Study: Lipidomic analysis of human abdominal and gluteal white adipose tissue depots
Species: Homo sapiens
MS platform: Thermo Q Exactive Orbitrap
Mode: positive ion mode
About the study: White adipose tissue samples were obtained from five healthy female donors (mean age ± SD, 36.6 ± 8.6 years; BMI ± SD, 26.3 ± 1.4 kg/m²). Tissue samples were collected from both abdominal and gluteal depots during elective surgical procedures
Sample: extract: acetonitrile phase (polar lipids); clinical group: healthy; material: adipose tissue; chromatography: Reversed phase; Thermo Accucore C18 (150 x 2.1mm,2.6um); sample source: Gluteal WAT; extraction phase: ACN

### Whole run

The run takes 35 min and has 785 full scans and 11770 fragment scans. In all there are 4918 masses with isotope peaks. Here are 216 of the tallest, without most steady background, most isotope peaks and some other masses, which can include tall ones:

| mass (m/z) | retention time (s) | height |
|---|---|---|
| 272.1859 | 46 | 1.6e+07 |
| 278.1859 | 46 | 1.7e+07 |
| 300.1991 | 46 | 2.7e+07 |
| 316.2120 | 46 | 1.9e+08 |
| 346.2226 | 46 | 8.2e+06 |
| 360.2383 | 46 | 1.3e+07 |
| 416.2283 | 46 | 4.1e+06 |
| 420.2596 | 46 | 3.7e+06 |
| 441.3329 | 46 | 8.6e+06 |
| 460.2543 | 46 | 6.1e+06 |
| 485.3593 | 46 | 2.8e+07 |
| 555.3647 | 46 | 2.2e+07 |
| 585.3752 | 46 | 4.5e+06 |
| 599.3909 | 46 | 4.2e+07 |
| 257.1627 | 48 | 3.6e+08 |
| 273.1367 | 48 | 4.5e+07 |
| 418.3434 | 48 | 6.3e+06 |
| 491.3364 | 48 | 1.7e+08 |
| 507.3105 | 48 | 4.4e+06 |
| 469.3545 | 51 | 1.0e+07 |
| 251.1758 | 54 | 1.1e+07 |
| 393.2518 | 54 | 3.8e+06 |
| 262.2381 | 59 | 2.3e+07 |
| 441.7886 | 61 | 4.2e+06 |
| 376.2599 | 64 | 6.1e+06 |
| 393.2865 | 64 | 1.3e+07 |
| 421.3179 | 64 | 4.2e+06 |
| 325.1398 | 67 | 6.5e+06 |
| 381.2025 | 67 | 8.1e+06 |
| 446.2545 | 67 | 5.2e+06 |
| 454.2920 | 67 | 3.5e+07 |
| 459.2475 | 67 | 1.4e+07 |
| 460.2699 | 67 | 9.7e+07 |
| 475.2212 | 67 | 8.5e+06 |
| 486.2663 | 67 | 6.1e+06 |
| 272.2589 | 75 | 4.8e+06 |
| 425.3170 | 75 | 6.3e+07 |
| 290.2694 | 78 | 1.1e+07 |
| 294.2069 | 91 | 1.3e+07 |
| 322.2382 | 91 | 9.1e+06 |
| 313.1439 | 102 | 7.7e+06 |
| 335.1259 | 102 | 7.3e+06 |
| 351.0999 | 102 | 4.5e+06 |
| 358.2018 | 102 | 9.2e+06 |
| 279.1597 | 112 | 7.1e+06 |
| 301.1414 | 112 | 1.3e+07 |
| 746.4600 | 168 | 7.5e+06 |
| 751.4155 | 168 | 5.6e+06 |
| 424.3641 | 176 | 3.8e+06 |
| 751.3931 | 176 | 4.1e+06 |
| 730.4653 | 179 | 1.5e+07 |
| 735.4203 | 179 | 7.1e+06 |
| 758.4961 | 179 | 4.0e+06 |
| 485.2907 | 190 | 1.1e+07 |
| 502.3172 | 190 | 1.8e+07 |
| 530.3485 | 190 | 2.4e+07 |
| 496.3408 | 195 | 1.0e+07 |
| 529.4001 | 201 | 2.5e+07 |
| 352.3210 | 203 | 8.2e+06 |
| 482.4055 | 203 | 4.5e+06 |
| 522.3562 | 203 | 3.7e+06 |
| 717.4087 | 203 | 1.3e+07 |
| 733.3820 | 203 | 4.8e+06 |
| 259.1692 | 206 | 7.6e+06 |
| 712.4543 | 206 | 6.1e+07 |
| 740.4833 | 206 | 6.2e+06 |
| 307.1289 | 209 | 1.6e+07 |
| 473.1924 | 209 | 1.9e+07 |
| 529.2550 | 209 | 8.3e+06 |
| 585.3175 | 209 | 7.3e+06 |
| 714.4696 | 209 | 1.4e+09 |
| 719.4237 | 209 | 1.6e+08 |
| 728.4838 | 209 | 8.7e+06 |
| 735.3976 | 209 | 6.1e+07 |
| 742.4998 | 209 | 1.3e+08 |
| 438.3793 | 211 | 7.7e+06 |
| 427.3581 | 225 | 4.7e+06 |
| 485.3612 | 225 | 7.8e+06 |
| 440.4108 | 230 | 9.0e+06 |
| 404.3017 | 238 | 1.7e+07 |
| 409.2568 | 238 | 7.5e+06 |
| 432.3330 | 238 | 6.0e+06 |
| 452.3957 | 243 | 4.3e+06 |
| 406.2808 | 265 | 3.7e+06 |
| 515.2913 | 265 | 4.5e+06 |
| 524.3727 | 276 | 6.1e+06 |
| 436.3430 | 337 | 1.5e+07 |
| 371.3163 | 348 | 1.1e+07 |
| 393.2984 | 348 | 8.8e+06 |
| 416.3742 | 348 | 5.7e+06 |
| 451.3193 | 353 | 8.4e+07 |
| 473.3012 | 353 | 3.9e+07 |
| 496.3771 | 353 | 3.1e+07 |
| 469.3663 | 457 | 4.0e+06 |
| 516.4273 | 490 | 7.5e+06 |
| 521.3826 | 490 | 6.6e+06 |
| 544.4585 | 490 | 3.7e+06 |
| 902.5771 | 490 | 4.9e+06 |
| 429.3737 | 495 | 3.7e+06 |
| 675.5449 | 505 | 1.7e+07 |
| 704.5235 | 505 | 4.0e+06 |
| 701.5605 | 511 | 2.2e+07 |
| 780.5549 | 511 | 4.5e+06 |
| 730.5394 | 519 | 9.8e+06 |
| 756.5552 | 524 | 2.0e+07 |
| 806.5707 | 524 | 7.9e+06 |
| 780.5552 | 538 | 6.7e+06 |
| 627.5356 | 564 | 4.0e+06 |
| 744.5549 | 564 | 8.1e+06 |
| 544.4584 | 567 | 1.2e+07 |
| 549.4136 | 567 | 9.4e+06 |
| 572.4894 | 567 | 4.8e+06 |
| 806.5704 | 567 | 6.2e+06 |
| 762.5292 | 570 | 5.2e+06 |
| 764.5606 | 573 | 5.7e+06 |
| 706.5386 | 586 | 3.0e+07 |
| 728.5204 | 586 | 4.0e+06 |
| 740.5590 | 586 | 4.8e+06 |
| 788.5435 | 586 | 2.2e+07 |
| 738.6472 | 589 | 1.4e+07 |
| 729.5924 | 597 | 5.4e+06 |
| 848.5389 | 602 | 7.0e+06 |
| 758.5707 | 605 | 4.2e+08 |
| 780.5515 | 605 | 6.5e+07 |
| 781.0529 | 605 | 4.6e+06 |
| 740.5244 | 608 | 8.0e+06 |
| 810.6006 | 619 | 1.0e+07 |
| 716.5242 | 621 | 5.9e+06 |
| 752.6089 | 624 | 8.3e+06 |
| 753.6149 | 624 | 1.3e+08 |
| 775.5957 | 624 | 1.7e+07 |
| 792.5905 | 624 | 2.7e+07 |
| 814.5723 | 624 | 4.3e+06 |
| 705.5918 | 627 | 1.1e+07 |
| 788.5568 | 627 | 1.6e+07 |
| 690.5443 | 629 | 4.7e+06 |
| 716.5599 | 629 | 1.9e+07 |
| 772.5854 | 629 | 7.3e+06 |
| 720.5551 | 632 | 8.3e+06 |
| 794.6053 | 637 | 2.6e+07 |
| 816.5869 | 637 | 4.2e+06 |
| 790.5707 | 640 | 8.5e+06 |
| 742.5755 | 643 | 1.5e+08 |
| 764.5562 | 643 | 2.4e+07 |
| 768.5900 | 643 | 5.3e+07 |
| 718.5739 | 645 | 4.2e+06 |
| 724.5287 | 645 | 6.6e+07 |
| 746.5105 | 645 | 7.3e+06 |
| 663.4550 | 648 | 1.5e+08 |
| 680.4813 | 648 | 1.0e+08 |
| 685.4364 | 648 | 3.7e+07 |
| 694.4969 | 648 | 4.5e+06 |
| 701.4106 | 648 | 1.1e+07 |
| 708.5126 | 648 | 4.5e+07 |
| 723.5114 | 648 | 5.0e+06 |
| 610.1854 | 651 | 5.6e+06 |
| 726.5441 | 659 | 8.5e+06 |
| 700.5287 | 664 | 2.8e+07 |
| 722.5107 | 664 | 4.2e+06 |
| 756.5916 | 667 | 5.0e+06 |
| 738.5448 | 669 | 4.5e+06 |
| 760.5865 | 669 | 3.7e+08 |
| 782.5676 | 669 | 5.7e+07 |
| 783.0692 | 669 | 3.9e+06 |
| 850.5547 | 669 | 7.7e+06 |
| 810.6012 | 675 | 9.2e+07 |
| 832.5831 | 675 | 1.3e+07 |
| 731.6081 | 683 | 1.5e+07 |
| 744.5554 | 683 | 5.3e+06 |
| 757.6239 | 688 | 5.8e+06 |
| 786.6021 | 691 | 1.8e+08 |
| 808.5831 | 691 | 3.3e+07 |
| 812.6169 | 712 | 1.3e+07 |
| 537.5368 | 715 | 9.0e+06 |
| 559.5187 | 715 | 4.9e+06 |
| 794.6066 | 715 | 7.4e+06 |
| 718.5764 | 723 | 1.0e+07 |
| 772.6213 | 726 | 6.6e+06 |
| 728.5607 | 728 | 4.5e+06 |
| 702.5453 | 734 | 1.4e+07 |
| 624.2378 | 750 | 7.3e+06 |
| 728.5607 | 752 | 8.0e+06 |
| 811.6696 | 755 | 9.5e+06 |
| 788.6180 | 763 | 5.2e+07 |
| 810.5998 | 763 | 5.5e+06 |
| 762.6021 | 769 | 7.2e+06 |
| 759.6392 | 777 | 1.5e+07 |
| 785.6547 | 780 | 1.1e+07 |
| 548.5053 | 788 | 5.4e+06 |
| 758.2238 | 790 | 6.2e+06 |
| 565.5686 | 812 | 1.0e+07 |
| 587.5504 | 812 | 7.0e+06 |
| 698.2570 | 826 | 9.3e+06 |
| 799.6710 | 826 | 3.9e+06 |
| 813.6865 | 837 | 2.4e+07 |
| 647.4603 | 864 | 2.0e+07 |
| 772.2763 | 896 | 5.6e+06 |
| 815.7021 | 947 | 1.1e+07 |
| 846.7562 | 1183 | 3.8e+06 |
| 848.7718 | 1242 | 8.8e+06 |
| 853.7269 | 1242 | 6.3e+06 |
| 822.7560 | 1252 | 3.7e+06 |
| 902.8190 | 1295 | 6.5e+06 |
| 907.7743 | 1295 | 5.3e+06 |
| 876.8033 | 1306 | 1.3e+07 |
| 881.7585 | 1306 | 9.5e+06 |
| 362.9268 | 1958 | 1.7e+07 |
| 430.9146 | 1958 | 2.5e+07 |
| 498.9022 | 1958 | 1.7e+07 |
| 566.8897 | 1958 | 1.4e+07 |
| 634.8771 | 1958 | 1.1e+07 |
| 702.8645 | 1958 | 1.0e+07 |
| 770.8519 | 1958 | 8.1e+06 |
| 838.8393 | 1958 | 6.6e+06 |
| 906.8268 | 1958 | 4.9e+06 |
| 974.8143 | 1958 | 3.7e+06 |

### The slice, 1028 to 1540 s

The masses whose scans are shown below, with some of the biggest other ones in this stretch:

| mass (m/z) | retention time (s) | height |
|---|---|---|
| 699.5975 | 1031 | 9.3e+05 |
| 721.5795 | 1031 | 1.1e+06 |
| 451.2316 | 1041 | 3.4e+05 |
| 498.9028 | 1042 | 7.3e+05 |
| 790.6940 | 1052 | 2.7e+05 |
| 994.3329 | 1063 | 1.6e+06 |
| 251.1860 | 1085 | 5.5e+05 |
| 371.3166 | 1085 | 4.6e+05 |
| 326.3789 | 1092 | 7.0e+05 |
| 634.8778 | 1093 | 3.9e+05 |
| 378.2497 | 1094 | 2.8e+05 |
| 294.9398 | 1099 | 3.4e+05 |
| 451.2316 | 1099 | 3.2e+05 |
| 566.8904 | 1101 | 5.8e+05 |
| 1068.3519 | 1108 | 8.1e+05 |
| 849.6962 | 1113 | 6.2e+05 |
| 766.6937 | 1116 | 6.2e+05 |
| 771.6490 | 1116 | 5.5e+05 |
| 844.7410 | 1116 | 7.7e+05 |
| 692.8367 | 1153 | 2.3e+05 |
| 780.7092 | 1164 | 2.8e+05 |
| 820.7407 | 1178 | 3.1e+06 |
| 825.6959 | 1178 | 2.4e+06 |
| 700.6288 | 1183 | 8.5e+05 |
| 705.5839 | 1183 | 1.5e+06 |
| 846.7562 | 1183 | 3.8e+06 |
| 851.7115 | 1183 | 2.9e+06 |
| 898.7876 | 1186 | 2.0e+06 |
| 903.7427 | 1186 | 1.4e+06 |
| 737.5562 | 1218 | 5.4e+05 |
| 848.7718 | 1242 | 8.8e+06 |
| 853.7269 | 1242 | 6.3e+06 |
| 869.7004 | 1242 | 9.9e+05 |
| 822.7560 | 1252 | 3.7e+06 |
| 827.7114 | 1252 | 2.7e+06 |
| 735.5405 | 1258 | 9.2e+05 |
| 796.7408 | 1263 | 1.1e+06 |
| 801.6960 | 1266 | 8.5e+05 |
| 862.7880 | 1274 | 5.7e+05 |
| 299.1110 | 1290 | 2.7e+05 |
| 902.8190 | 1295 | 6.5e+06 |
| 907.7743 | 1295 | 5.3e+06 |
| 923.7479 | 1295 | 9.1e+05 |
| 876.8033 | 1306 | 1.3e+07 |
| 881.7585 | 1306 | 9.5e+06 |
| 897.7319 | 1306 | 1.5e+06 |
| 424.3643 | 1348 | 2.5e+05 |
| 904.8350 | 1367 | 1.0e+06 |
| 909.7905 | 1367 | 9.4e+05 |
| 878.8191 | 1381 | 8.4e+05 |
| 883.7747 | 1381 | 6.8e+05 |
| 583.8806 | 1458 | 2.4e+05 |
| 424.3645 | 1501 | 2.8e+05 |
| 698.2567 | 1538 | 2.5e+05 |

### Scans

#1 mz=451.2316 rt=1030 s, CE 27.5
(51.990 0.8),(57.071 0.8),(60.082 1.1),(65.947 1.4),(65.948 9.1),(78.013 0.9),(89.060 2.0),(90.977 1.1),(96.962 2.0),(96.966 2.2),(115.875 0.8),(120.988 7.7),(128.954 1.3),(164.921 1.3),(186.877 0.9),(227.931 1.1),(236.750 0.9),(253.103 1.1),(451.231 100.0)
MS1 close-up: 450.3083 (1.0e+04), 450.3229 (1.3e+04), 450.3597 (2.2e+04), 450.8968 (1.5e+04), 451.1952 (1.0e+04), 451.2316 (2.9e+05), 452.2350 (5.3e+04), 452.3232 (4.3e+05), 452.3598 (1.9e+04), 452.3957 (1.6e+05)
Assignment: Ion formula C22H36NaO8+; adduct and structure open. Another ion of the same compound would help confirm this.

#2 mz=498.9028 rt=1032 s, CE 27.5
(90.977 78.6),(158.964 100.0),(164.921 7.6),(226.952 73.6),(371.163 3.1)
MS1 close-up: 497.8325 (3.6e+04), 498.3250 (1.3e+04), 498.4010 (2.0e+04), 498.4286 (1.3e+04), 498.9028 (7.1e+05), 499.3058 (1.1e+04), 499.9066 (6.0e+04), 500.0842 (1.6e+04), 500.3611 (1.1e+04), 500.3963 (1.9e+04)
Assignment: Reads as salt cluster ion.

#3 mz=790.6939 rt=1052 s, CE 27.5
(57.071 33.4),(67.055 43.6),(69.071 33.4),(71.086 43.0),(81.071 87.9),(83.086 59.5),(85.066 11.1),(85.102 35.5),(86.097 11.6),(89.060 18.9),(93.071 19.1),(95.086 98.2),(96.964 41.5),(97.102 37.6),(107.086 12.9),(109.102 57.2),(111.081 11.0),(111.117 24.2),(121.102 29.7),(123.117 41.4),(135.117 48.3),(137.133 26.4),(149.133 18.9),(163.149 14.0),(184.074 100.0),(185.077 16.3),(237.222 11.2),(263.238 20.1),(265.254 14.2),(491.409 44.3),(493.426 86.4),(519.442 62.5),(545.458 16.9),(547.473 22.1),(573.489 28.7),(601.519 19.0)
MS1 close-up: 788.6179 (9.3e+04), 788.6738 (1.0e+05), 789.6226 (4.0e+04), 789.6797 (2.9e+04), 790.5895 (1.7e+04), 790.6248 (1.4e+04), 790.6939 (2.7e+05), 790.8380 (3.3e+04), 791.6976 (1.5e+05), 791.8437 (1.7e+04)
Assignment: Formula only (level 4): ion C49H92NO6+; adduct uncertain.
Peaks:
- 601.519 C39H69O4+
- 573.489 C37H65O4+
- 547.473 C35H63O4+
- 545.458 C35H61O4+
- 519.442 C33H59O4+
- 493.426 C31H57O4+
- 265.254 C18H33O+
- 263.238 C18H31O+
- 237.222 C16H29O+
- 163.149 C12H19+
- 149.133 C11H17+
- 137.133 C10H17+
- 135.117 C10H15+
- 123.117 C9H15+
- 121.102 C9H13+
- 111.117 C8H15+
- 111.081 C7H11O+
- 109.102 C8H13+
- 107.086 C8H11+
- 97.102 C7H13+
- 95.086 C7H11+
- 93.071 C7H9+
- 86.097 C5H12N+
- 85.102 C6H13+
- 85.066 C5H9O+
- 83.086 C6H11+
- 81.071 C6H9+
- 71.086 C5H11+
- 69.071 C5H9+
- 67.055 C5H7+
- 57.071 C4H9+

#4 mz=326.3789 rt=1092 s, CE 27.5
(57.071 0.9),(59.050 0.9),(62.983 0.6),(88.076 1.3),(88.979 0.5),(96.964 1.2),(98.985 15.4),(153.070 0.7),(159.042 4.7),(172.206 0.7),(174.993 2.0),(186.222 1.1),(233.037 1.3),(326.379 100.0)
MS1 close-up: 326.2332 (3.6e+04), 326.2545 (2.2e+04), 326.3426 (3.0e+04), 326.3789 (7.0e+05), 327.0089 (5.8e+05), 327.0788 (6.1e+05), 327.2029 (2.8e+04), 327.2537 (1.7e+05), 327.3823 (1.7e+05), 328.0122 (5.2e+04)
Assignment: Best ion formula, uncertain: C22H48N+.

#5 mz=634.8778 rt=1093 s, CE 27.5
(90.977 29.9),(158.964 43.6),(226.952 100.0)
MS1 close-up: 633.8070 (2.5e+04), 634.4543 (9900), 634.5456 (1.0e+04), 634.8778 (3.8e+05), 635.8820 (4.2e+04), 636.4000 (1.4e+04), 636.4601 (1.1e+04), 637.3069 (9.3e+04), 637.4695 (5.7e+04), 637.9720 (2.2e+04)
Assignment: Reads as salt cluster ion.

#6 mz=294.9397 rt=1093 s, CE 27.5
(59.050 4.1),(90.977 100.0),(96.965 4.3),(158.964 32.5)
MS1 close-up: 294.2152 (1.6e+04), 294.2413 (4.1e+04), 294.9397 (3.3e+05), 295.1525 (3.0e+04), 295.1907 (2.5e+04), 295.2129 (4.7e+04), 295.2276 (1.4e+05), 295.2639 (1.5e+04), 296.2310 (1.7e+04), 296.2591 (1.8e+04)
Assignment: Reads as salt cluster ion.

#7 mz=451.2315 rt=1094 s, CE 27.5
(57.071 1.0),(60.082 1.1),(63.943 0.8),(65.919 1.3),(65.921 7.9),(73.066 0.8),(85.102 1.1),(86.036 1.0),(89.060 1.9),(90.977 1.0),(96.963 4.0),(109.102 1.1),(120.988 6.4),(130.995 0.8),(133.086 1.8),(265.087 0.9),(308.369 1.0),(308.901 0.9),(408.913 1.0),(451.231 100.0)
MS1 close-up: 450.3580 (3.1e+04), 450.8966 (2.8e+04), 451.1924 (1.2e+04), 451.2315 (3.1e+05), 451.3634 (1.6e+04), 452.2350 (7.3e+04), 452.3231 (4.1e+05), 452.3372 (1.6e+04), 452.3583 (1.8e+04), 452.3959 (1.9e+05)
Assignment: Ion formula C22H36NaO8+; adduct and structure open. Another ion of the same compound would help confirm this.

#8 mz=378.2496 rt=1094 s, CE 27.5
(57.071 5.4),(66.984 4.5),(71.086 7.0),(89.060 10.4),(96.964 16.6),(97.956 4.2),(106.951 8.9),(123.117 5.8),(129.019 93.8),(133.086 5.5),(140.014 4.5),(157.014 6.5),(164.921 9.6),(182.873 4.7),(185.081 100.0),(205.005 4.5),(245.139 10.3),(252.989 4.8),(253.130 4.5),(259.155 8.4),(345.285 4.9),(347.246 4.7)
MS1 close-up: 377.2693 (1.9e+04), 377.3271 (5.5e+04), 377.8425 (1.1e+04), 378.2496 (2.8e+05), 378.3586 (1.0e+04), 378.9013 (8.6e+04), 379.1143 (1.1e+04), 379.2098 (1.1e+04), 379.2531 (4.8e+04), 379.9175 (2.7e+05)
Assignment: Likely Tributyl citrate, CCCCOC(=O)CC(O)(CC(=O)OCCCC)C(=O)OCCCC (C18H32O7, [M+NH4]+).
Peaks:
- 259.155 C13H23O5+
- 245.139 C12H21O5+ (*C(O)(CC(=O)OCCCC)C(=O)OCCCC)
- 185.081 C9H13O4+
- 157.014 C6H5O5+
- 133.086 C6H13O3+
- 129.019 C5H5O4+
- 123.117 C9H15+
- 89.060 C4H9O2+
- 71.086 C5H11+
- 57.071 C4H9+ (*CCCC)
Candidates for C18H32O7 [M+NH4]+, with the chance of each:
- Tributyl citrate, CCCCOC(=O)CC(O)(CC(=O)OCCCC)C(=O)OCCCC: 0.71
- tris(2-methylpropyl) 2-hydroxypropane-1,2,3-tricarboxylate, CC(C)COC(=O)CC(O)(CC(=O)OCC(C)C)C(=O)OCC(C)C: 0.05
- dibutyl 2-(1-butylperoxyethenyl)-2-hydroxybutanedioate, C=C(OOCCCC)C(O)(CC(=O)OCCCC)C(=O)OCCCC: 0.03
- something else: 0.21

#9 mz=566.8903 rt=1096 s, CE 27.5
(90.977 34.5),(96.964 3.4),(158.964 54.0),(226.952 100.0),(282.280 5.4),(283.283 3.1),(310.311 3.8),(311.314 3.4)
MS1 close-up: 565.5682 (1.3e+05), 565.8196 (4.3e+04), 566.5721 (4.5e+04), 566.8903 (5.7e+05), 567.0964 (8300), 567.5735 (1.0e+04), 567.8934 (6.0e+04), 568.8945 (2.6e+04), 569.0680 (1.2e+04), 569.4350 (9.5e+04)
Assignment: Reads as salt cluster ion.

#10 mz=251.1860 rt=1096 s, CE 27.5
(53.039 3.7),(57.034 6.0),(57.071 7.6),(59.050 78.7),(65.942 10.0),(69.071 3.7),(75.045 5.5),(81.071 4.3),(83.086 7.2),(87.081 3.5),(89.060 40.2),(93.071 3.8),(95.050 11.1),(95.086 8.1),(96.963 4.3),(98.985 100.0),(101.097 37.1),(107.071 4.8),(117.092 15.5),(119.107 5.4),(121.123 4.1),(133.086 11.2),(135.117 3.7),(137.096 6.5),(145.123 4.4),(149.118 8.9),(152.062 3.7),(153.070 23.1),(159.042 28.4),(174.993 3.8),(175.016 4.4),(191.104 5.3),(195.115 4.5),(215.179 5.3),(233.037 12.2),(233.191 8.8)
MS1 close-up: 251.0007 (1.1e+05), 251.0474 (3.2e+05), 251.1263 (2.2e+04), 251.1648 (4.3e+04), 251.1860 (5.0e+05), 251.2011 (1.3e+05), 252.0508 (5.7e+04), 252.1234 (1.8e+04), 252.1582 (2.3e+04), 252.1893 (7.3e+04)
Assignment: C12H27O5+; most likely C12H26O5 as [M+H]+. No structure assigned. The spectrum may be mixed.
Peaks:
- 149.118 C7H17O3+
- 145.123 C8H17O2+
- 137.096 C9H13O+
- 133.086 C6H13O3+
- 119.107 C6H15O2+
- 117.092 C6H13O2+
- 107.071 C4H11O3+
- 101.097 C6H13O+
- 95.086 C7H11+
- 95.050 C6H7O+
- 89.060 C4H9O2+
- 83.086 C6H11+
- 81.071 C6H9+
- 75.045 C3H7O2+
- 59.050 C3H7O+
- 57.071 C4H9+
- 57.034 C3H5O+

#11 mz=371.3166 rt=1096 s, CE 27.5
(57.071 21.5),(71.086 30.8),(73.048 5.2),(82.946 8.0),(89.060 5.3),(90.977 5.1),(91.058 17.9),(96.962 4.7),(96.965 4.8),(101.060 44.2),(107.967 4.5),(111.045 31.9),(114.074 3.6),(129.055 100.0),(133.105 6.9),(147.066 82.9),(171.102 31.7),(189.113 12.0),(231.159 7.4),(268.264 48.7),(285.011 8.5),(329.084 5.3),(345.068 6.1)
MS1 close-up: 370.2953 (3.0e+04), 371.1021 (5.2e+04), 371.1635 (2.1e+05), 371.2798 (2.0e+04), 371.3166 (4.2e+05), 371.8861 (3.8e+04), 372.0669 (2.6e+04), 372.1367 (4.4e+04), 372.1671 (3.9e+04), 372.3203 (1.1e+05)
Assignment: Tentatively Di(2-ethylhexyl) adipate, CCCCC(CC)COC(=O)CCCCC(=O)OCC(CC)CCCC (C22H42O4, [M+H]+).
Peaks:
- 231.159 C12H23O4+
- 189.113 C9H17O4+
- 171.102 C9H15O3+
- 147.066 C6H11O4+
- 129.055 C6H9O3+
- 111.045 C6H7O2+
- 101.060 C5H9O2+
- 71.086 C5H11+
- 57.071 C4H9+
Candidates for C22H42O4 [M+H]+, with the chance of each:
- Di(2-ethylhexyl) adipate, CCCCC(CC)COC(=O)CCCCC(=O)OCC(CC)CCCC: 0.67
- Dioctyl adipate, CCCCCCCCOC(=O)CCCCC(=O)OCCCCCCCC: 0.08
- something else: 0.25

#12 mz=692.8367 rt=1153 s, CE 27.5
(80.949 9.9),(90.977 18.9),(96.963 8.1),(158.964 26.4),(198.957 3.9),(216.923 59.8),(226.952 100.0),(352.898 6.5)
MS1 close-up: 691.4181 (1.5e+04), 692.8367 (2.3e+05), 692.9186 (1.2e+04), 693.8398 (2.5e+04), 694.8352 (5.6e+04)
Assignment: Reads as inorganic or metal-containing ion.

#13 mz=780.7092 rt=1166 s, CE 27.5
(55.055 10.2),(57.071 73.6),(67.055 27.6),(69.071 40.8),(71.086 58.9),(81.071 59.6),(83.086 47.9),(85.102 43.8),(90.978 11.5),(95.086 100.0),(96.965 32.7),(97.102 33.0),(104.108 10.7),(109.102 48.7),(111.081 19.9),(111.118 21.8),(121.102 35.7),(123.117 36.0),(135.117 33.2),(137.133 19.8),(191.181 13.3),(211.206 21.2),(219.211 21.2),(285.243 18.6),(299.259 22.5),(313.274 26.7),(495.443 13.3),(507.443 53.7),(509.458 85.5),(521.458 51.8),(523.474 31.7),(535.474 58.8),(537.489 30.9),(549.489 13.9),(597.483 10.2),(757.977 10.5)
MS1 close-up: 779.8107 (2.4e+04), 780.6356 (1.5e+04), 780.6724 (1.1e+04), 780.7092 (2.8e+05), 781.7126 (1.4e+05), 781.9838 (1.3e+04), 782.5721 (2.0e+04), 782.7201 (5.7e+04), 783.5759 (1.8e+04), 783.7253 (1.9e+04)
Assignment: Ion formula C48H94NO6+; adduct and structure open. Class: Glycerolipids.
Peaks:
- 549.489 C35H65O4+
- 537.489 C34H65O4+
- 535.474 C34H63O4+
- 523.474 C33H63O4+
- 521.458 C33H61O4+
- 509.458 C32H61O4+
- 507.443 C32H59O4+
- 495.443 C31H59O4+
- 313.274 C19H37O3+
- 299.259 C18H35O3+
- 285.243 C17H33O3+
- 219.211 C16H27+
- 211.206 C14H27O+
- 191.181 C14H23+
- 137.133 C10H17+
- 135.117 C10H15+
- 123.117 C9H15+
- 121.102 C9H13+
- 111.118 C8H15+
- 111.081 C7H11O+
- 109.102 C8H13+
- 97.102 C7H13+
- 95.086 C7H11+
- 85.102 C6H13+
- 83.086 C6H11+
- 81.071 C6H9+
- 71.086 C5H11+
- 69.071 C5H9+
- 67.055 C5H7+
- 57.071 C4H9+
- 55.055 C4H7+

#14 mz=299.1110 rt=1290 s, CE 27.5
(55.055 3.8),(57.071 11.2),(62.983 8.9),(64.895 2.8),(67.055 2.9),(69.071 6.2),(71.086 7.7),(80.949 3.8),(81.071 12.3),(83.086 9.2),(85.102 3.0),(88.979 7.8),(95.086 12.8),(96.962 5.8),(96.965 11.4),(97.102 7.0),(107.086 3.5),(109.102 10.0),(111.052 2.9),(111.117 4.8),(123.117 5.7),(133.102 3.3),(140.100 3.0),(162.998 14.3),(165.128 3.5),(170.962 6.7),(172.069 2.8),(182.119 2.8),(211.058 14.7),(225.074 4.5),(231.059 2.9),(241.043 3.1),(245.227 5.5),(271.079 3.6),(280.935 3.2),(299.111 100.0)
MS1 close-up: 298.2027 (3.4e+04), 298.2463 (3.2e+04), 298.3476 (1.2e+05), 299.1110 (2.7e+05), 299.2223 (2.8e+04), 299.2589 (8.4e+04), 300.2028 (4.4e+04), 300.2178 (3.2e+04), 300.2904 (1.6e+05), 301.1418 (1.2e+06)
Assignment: Tentatively Triethyl citrate, CCOC(=O)CC(O)(CC(=O)OCC)C(=O)OCC or a related isomer (C12H20O7, [M+Na]+).
Peaks:
- 299.111 C12H20NaO7+ precursor
- 271.079 C10H16NaO7+ (loss of C2H4)
- 225.074 C9H14NaO5+ (loss of C3H6O2)
- 211.058 C8H12NaO5+ (loss of C4H8O2)
- 133.102 C10H13+
- 123.117 C9H15+
- 111.117 C8H15+
- 109.102 C8H13+
- 107.086 C8H11+
- 97.102 C7H13+
- 95.086 C7H11+
- 85.102 C6H13+
- 83.086 C6H11+
- 81.071 C6H9+
- 71.086 C5H11+
- 69.071 C5H9+
- 67.055 C5H7+
- 57.071 C4H9+
- 55.055 C4H7+
Candidates for C12H20O7 [M+Na]+, with the chance of each:
- Triethyl citrate, CCOC(=O)CC(O)(CC(=O)OCC)C(=O)OCC: 0.33
- diethyl 3-hydroxy-3-(2-methoxyacetyl)pentanedioate, CCOC(=O)CC(O)(CC(=O)OCC)C(=O)COC: 0.05
- CCOC(=O)C(O)C1CCC(C(O)C(=O)OCC)O1: 0.03
- something else: 0.59

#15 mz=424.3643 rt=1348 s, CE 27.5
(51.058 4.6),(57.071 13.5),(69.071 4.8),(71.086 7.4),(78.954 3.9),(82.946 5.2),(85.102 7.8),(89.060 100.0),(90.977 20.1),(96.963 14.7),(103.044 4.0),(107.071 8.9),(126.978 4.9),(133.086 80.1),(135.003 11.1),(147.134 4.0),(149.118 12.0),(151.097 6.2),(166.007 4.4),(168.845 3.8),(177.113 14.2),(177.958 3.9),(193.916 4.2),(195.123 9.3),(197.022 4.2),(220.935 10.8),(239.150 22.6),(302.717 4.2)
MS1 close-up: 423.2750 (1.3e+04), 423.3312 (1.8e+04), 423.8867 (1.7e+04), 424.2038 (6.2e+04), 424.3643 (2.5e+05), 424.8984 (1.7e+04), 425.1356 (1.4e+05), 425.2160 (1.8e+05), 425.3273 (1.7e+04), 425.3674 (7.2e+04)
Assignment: Likely Laureth-5, CCCCCCCCCCCCOCCOCCOCCOCCOCCO or a close isomer (C22H46O6, [M+NH4]+). Class: Organooxygen compounds.
Peaks:
- 239.150 C10H23O6+
- 195.123 C8H19O5+
- 151.097 C6H15O4+
- 149.118 C7H17O3+
- 107.071 C4H11O3+
- 85.102 C6H13+
- 71.086 C5H11+
- 69.071 C5H9+
- 57.071 C4H9+
Candidates for C22H46O6 [M+NH4]+, with the chance of each:
- Laureth-5, CCCCCCCCCCCCOCCOCCOCCOCCOCCO: 0.28
- CCCCCCCCCCC(C)OCCOCCOCCOCCOCCO: 0.11
- something else: 0.61

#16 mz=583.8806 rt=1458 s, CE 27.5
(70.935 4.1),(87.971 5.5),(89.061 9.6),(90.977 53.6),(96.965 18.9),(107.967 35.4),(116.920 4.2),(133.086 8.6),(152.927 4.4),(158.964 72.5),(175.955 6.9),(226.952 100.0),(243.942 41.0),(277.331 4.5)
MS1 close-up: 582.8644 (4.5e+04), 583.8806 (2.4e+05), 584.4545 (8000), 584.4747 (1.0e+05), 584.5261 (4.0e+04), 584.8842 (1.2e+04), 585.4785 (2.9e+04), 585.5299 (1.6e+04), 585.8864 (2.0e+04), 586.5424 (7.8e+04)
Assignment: Reads as inorganic or metal-containing ion.

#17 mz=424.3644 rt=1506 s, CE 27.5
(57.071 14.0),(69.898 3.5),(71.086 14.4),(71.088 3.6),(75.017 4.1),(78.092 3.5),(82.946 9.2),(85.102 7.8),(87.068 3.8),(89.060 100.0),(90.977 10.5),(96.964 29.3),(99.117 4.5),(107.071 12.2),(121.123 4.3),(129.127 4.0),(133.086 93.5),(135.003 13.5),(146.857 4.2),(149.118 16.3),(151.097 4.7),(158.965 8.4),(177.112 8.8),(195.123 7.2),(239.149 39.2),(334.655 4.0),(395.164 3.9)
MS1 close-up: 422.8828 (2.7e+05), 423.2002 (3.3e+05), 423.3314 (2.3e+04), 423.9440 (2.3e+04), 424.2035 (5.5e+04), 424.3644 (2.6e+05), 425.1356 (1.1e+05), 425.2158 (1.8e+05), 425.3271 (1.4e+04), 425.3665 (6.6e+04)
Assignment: Likely Laureth-5, CCCCCCCCCCCCOCCOCCOCCOCCOCCO or a close isomer (C22H46O6, [M+NH4]+).
Peaks:
- 239.149 C10H23O6+
- 195.123 C8H19O5+
- 151.097 C6H15O4+
- 149.118 C7H17O3+
- 107.071 C4H11O3+
- 99.117 C7H15+
- 85.102 C6H13+
- 71.086 C5H11+
- 57.071 C4H9+
Candidates for C22H46O6 [M+NH4]+, with the chance of each:
- Laureth-5, CCCCCCCCCCCCOCCOCCOCCOCCOCCO: 0.28
- CCCCCCCCCCC(C)OCCOCCOCCOCCOCCO: 0.17
- CCCCCCCCCC(CC)OCCOCCOCCOCCOCCO: 0.09
- CCCCCCCC(CCCC)OCCOCCOCCOCCOCCO: 0.04
- something else: 0.42

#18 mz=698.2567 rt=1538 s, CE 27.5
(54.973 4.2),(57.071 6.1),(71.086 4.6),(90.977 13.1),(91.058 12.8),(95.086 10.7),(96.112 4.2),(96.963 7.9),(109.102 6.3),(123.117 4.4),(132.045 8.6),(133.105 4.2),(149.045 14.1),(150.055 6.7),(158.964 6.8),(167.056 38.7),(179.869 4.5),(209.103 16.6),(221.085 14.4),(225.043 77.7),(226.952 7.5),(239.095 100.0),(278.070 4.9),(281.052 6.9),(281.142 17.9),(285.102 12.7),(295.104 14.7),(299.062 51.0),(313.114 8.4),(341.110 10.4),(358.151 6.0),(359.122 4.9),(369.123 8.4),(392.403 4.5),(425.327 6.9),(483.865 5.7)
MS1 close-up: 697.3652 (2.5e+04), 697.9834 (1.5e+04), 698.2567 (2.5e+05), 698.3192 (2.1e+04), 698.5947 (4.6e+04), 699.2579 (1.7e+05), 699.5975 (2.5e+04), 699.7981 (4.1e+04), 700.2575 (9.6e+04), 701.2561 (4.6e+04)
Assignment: Reads as siloxane background ion.

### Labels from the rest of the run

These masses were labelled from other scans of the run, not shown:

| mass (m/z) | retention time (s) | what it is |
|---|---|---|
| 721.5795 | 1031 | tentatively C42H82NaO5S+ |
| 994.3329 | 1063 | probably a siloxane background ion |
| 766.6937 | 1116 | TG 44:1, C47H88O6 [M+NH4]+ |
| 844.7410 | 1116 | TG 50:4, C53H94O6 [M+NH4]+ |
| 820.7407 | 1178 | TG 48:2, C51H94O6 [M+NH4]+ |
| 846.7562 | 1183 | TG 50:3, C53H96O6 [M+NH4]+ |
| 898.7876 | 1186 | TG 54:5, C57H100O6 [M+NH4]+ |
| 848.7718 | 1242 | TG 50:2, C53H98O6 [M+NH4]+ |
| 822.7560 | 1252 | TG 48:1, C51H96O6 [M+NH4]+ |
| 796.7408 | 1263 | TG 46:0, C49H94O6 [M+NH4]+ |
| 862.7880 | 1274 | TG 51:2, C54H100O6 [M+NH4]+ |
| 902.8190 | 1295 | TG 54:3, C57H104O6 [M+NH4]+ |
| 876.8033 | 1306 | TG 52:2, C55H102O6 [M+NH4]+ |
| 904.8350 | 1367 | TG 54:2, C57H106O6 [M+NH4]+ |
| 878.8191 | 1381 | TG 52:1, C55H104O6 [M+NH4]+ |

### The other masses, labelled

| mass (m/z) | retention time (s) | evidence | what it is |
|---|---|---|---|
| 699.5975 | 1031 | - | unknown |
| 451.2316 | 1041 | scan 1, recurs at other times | probably C22H36NaO8+ (perhaps background, or a peak's tail) |
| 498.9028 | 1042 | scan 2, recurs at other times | probably a salt cluster ion (perhaps background, or a peak's tail) |
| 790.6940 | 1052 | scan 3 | C49H92NO6+ |
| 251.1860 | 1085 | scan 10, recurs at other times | probably C12H26O5 [M+H]+ (the spectrum may be mixed) (perhaps background, or a peak's tail) |
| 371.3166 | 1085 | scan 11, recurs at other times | tentatively Di(2-ethylhexyl) adipate, C22H42O4 [M+H]+, usually a lab contaminant (perhaps background, or a peak's tail) |
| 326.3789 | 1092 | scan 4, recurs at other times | tentatively C22H48N+ (perhaps background, or a peak's tail) |
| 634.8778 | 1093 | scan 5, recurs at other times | probably a salt cluster ion (perhaps background, or a peak's tail) |
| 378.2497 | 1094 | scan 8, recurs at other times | likely Tributyl citrate, C18H32O7 [M+NH4]+, usually a lab contaminant (perhaps background, or a peak's tail) |
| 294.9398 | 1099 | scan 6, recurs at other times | probably a salt cluster ion (perhaps background, or a peak's tail) |
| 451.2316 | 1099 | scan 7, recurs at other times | probably C22H36NaO8+ (perhaps background, or a peak's tail) |
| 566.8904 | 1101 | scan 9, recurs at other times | probably a salt cluster ion (perhaps background, or a peak's tail) |
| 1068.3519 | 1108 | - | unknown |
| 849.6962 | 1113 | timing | probably [M+Na]+ of the molecule that gives 844.7410 (TG 50:4) |
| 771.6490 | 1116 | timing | probably [M+Na]+ of the molecule that gives 766.6937 (TG 44:1) |
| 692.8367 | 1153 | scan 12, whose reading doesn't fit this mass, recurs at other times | unknown (perhaps background, or a peak's tail) |
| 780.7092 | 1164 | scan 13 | C48H94NO6+ |
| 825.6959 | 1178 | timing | probably [M+Na]+ of the molecule that gives 820.7407 (TG 48:2) |
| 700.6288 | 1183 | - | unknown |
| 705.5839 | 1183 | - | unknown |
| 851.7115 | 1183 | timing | probably [M+Na]+ of the molecule that gives 846.7562 (TG 50:3) |
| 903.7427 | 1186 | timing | probably [M+Na]+ of the molecule that gives 898.7876 (TG 54:5) |
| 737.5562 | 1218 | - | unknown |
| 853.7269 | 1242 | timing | probably [M+Na]+ of the molecule that gives 848.7718 (TG 50:2) |
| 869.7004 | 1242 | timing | probably [M+K]+ of the molecule that gives 848.7718 (TG 50:2) |
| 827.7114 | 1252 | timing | probably [M+Na]+ of the molecule that gives 822.7560 (TG 48:1) |
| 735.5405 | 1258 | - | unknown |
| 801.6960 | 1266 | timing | probably [M+Na]+ of the molecule that gives 796.7408 (TG 46:0) |
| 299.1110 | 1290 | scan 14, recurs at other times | tentatively Triethyl citrate or an isomer, C12H20O7 [M+Na]+, usually a lab contaminant (perhaps background, or a peak's tail) |
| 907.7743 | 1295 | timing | probably [M+Na]+ of the molecule that gives 902.8190 (TG 54:3) |
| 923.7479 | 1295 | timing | probably [M+K]+ of the molecule that gives 902.8190 (TG 54:3) |
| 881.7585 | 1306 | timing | probably [M+Na]+ of the molecule that gives 876.8033 (TG 52:2) |
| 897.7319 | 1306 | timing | probably [M+K]+ of the molecule that gives 876.8033 (TG 52:2) |
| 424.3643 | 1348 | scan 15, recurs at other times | likely Laureth-5 or an isomer, C22H46O6 [M+NH4]+, usually a lab contaminant (perhaps background, or a peak's tail) |
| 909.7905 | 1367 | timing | probably [M+Na]+ of the molecule that gives 904.8350 (TG 54:2) |
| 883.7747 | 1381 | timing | probably [M+Na]+ of the molecule that gives 878.8191 (TG 52:1) |
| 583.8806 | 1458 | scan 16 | probably an inorganic or metal-containing ion |
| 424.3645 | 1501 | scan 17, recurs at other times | likely Laureth-5 or an isomer, C22H46O6 [M+NH4]+, usually a lab contaminant (perhaps background, or a peak's tail) |
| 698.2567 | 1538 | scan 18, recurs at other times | probably a siloxane background ion (perhaps background, or a peak's tail) |

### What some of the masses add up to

- At 1116 s, 2 masses probably come from one molecule, TG 50:4 (C53H94O6): 844.7410 [M+NH4]+ and 849.6962 [M+Na]+.
- At 1116 s, 2 masses probably come from one molecule, TG 44:1 (C47H88O6): 766.6937 [M+NH4]+ and 771.6490 [M+Na]+.
- At 1178 s, 2 masses probably come from one molecule, TG 48:2 (C51H94O6): 820.7407 [M+NH4]+ and 825.6959 [M+Na]+.
- At 1183 s, 2 masses probably come from one molecule, TG 50:3 (C53H96O6): 846.7562 [M+NH4]+ and 851.7115 [M+Na]+.
- At 1186 s, 2 masses probably come from one molecule, TG 54:5 (C57H100O6): 898.7876 [M+NH4]+ and 903.7427 [M+Na]+.
- At 1242 s, 3 masses probably come from one molecule, TG 50:2 (C53H98O6): 848.7718 [M+NH4]+, 853.7269 [M+Na]+ and 869.7004 [M+K]+.
- At 1252 s, 2 masses probably come from one molecule, TG 48:1 (C51H96O6): 822.7560 [M+NH4]+ and 827.7114 [M+Na]+.
- At 1263 s, 2 masses probably come from one molecule, TG 46:0 (C49H94O6): 796.7408 [M+NH4]+ and 801.6960 [M+Na]+.
- At 1295 s, 3 masses probably come from one molecule, TG 54:3 (C57H104O6): 902.8190 [M+NH4]+, 907.7743 [M+Na]+ and 923.7479 [M+K]+.
- At 1306 s, 3 masses probably come from one molecule, TG 52:2 (C55H102O6): 876.8033 [M+NH4]+, 881.7585 [M+Na]+ and 897.7319 [M+K]+.
- At 1367 s, 2 masses probably come from one molecule, TG 54:2 (C57H106O6): 904.8350 [M+NH4]+ and 909.7905 [M+Na]+.
- At 1381 s, 2 masses probably come from one molecule, TG 52:1 (C55H104O6): 878.8191 [M+NH4]+ and 883.7747 [M+Na]+.